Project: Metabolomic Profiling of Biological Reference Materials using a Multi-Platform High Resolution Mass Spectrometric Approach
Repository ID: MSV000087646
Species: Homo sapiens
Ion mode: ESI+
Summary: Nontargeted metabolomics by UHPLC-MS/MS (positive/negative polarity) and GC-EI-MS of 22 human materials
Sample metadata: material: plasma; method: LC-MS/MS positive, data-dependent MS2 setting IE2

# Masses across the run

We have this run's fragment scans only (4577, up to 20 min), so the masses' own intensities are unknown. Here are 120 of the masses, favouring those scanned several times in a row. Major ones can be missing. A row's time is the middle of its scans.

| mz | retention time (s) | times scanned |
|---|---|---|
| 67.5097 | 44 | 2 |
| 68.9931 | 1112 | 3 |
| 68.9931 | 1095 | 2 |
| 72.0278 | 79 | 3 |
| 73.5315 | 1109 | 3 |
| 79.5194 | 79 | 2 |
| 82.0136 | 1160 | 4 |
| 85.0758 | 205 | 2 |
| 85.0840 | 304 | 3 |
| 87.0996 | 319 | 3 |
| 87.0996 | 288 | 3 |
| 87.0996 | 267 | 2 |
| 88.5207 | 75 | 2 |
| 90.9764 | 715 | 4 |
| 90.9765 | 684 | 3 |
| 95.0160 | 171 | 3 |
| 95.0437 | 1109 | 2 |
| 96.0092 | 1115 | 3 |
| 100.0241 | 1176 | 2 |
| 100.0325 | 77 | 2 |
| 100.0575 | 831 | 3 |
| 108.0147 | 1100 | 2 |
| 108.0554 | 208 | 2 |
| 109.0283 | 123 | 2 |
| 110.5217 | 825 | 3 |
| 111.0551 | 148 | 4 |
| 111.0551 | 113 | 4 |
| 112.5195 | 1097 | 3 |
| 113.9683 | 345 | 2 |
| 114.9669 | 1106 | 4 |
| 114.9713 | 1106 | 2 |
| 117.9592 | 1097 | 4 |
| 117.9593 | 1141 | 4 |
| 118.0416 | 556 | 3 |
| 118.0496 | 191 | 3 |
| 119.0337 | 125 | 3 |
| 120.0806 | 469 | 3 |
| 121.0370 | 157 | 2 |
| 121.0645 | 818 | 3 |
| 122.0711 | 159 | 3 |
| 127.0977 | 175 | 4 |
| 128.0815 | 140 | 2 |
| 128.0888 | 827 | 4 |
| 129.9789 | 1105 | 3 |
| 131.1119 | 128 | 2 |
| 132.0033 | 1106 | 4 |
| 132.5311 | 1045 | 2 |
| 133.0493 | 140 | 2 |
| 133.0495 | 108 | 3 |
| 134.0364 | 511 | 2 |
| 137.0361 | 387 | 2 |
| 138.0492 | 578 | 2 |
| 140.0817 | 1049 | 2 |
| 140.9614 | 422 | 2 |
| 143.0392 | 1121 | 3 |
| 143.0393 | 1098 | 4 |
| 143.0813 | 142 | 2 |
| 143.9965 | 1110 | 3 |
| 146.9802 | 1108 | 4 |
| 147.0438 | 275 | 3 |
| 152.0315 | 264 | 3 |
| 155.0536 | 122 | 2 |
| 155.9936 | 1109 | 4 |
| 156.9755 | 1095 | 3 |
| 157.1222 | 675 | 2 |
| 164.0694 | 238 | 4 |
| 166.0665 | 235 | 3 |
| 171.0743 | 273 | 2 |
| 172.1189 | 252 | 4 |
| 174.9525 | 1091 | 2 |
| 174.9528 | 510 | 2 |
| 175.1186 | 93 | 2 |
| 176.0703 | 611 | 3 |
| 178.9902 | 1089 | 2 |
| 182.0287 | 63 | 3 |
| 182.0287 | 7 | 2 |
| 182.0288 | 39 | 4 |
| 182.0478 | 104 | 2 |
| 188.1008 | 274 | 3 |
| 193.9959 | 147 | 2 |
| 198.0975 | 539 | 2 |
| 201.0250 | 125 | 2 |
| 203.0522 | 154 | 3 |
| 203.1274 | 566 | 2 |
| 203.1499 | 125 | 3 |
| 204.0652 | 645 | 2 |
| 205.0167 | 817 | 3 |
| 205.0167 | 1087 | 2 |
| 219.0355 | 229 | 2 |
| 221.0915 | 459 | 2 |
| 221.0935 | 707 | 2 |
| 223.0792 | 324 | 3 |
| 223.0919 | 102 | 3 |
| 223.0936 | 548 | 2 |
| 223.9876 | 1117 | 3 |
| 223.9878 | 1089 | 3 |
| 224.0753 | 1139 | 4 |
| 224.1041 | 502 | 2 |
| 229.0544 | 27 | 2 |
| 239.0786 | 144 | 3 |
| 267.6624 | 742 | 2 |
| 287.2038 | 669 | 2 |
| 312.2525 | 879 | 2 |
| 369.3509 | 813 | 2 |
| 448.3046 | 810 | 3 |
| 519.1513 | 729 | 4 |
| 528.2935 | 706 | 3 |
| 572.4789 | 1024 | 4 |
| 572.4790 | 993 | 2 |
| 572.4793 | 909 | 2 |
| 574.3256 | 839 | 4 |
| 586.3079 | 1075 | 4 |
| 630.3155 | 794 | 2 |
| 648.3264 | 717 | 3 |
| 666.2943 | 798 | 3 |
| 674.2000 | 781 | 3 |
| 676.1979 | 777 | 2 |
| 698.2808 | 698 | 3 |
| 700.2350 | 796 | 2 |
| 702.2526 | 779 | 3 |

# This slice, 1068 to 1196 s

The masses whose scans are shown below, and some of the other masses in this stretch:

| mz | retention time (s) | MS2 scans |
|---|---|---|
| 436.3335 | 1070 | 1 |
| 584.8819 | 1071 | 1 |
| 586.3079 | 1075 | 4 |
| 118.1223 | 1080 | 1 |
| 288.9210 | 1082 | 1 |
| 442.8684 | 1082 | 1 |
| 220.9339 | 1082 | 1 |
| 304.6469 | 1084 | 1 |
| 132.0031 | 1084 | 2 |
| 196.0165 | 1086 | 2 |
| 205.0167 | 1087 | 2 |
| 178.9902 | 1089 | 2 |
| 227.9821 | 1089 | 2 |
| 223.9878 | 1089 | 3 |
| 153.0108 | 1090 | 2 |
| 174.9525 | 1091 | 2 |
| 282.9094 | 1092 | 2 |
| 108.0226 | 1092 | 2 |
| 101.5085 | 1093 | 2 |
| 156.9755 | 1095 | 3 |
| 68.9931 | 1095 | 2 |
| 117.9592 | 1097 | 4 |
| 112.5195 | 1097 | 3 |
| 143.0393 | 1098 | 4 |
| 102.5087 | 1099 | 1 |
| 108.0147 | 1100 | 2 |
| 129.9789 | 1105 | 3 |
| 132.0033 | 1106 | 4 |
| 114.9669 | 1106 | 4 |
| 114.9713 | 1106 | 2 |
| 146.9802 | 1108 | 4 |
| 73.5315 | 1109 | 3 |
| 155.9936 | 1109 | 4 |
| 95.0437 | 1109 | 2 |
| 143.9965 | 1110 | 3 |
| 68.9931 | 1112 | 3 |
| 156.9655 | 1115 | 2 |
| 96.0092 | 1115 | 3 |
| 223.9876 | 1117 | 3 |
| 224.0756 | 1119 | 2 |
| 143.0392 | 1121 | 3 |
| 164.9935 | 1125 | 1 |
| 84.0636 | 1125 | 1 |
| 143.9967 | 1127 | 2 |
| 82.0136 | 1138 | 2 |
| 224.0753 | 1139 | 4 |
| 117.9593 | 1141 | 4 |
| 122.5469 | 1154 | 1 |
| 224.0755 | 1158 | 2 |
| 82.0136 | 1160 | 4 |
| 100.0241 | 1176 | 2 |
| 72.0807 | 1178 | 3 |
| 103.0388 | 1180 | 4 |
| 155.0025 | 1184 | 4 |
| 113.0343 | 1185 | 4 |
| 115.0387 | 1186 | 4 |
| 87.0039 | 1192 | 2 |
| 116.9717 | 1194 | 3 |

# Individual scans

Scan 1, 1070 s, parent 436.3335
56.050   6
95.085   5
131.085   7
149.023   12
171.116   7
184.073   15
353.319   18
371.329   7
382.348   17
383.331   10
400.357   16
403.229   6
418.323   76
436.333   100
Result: Precursor loses H2O to 418.323, HCl to 400.357. By mass alone: 171.116 C13H15+, 131.085 C10H11+, 95.085 C7H11+, 56.050 C3H6N+.

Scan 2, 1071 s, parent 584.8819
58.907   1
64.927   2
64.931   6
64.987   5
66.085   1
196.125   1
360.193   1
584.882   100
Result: Likely inorganic or metal-containing ion. Confidence 0.65.

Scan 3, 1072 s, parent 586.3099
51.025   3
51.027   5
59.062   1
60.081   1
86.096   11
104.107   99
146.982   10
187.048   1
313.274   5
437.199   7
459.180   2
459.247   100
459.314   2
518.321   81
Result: By mass alone: 104.107 C5H14NO+, 86.096 C5H12N+. Often a marker: 104.107 (choline); isomers are possible.

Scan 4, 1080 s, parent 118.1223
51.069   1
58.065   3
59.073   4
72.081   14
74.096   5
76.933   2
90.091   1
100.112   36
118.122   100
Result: [M+H]+ of C6H15NO: N,N-Diethylethanolamine, CCN(CC)CCO, or an isomer much like it. Confidence 0.93.
Fragment ions: 118.122: C6H16NO+ precursor | 100.112: C6H14N+ loss of H2O | 74.096: C4H12N+ loss of C2H4O | 72.081: C4H10N+ loss of C2H6O | 58.065: C3H8N+ loss of C3H8O
Possible structures for C6H15NO [M+H]+ (probability): N,N-Diethylethanolamine, CCN(CC)CCO 0.45 | other 0.55

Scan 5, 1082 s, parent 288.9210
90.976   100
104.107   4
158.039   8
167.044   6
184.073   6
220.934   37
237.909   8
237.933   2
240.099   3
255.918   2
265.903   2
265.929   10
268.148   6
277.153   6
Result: Likely inorganic or metal-containing ion. Confidence 0.65.

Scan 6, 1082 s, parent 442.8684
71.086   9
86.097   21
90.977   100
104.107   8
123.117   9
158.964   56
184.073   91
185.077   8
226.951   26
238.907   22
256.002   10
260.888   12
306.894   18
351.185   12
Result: Probably not a sample metabolite as such: salt cluster ion, C2H5N2O14PNa4K+. Confidence 0.85.

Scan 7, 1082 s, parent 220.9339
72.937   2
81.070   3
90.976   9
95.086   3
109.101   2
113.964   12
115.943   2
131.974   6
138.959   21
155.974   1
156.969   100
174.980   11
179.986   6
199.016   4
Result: Likely inorganic or metal-containing ion. Confidence 0.80.

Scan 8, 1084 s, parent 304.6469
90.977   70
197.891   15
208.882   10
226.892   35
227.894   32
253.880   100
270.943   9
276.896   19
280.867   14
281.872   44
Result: Likely inorganic or metal-containing ion. Confidence 0.65.

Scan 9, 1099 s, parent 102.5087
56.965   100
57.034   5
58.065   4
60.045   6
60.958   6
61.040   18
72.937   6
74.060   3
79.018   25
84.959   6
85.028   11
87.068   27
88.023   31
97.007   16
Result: No confident match or formula.

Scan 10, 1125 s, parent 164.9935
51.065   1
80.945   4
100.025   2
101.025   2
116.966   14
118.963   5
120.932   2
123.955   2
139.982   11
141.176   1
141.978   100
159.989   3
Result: Likely inorganic or metal-containing ion. Confidence 0.80.

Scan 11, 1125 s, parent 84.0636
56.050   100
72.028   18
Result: Likely formula C4H6N2 ([M+H]+, ion C4H7N2+). The selected precursor is its M+1 isotope peak. Confidence 0.75.

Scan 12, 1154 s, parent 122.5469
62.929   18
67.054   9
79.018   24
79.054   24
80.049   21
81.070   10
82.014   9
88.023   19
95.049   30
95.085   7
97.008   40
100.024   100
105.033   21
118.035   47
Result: Not annotated.

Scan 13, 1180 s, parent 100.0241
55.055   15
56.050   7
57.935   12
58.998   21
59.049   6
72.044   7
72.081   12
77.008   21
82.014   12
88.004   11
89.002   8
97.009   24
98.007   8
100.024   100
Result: Precursor loses H2O to 82.014.

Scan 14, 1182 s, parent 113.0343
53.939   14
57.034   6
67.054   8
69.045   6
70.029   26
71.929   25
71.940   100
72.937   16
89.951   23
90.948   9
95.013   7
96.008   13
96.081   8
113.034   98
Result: Likely formula C4H4N2O2 ([M+H]+, ion C4H5N2O2+).

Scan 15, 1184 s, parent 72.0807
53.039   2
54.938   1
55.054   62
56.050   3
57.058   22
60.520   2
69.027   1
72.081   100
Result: Likely formula C4H9N ([M+H]+, ion C4H10N+). Confidence 0.92.
Fragment ions: 72.081: C4H10N+ precursor | 56.050: C3H6N+ loss of CH4 | 55.054: C4H7+ loss of NH3
Possible structures (probability): Pyrrolidine, C1CCNC1 as [M+H]+ 0.25 | 1-amino-2-methylpropan-2-ol, CC(C)(O)CN as [M+H-H2O]+ 0.05 | other 0.70

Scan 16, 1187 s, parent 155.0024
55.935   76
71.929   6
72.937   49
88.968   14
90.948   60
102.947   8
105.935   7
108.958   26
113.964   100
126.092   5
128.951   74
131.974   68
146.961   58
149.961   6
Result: Likely inorganic or metal-containing ion. Confidence 0.80.

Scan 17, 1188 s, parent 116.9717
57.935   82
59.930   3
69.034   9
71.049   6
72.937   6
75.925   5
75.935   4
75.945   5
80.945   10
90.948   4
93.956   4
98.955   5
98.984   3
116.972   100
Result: Likely inorganic or metal-containing ion. Confidence 0.80.

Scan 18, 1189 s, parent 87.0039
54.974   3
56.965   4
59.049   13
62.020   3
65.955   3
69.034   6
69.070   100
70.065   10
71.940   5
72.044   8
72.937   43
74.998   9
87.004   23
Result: No annotation.

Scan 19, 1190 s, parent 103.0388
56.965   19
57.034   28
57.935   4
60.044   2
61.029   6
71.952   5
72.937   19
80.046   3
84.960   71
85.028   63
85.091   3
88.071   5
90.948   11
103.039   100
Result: Likely formula C4H6O3 ([M+H]+, ion C4H7O3+).

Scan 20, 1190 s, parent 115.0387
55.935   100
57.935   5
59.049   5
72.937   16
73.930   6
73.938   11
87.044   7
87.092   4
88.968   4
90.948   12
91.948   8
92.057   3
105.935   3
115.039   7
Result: Composition C5H7O3+; not identified further. May be an in-source fragment. Much of the strong signal is not assigned to this ion.

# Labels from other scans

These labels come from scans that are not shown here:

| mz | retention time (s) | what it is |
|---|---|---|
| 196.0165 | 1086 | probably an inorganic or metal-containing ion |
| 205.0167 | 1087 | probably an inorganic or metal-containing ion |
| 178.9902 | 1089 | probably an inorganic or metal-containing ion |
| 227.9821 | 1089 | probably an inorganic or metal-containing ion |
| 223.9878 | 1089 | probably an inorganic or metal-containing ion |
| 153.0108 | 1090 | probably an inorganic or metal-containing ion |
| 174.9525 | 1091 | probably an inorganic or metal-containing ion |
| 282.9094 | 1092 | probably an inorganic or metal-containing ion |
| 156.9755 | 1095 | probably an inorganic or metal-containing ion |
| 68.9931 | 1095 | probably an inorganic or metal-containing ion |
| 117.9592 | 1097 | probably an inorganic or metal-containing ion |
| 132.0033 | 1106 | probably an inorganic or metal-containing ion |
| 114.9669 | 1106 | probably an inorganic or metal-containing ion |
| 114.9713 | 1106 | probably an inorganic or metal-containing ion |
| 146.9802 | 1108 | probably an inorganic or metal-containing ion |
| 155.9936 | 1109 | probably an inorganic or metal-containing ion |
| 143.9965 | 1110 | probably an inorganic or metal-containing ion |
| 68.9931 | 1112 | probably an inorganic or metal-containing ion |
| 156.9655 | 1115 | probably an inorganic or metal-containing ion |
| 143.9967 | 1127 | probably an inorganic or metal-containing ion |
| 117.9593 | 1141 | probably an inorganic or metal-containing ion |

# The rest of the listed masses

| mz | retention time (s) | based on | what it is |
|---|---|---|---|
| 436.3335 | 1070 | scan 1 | unlabelled |
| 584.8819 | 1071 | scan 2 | probably an inorganic or metal-containing ion |
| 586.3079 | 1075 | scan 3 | unlabelled |
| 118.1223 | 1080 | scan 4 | N,N-Diethylethanolamine or an isomer, C6H15NO [M+H]+, usually a lab contaminant |
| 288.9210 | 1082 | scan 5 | probably an inorganic or metal-containing ion |
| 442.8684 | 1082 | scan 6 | probably a salt cluster ion |
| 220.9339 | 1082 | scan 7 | probably an inorganic or metal-containing ion |
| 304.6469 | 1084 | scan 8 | probably an inorganic or metal-containing ion |
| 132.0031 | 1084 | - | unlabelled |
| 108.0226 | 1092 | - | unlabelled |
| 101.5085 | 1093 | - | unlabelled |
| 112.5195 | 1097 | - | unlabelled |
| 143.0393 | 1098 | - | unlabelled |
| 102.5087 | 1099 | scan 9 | unlabelled |
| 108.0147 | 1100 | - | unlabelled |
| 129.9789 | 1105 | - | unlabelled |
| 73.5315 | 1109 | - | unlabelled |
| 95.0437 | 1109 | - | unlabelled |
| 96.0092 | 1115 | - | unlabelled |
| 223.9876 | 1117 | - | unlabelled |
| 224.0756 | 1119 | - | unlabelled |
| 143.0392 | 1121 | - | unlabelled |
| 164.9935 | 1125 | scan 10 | probably an inorganic or metal-containing ion |
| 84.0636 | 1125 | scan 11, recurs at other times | perhaps an isotope peak of C4H7N2+ (perhaps background, or a peak's tail) |
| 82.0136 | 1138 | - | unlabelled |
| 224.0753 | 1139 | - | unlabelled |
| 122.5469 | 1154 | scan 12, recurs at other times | unlabelled (perhaps background, or a peak's tail) |
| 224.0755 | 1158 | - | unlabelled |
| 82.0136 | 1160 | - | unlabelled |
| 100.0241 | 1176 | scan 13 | unlabelled |
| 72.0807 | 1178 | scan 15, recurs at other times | probably C4H9N [M+H]+ (perhaps background, or a peak's tail) |
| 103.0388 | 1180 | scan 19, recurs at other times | probably C4H6O3 [M+H]+ (perhaps background, or a peak's tail) |
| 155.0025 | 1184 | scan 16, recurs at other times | probably an inorganic or metal-containing ion (perhaps background, or a peak's tail) |
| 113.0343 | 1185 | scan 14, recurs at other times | probably C4H4N2O2 [M+H]+ (perhaps background, or a peak's tail) |
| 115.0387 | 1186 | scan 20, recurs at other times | probably C5H7O3+ (the spectrum may be mixed) (perhaps background, or a peak's tail) |
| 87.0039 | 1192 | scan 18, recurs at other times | unlabelled (perhaps background, or a peak's tail) |
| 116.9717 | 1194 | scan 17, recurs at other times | probably an inorganic or metal-containing ion (perhaps background, or a peak's tail) |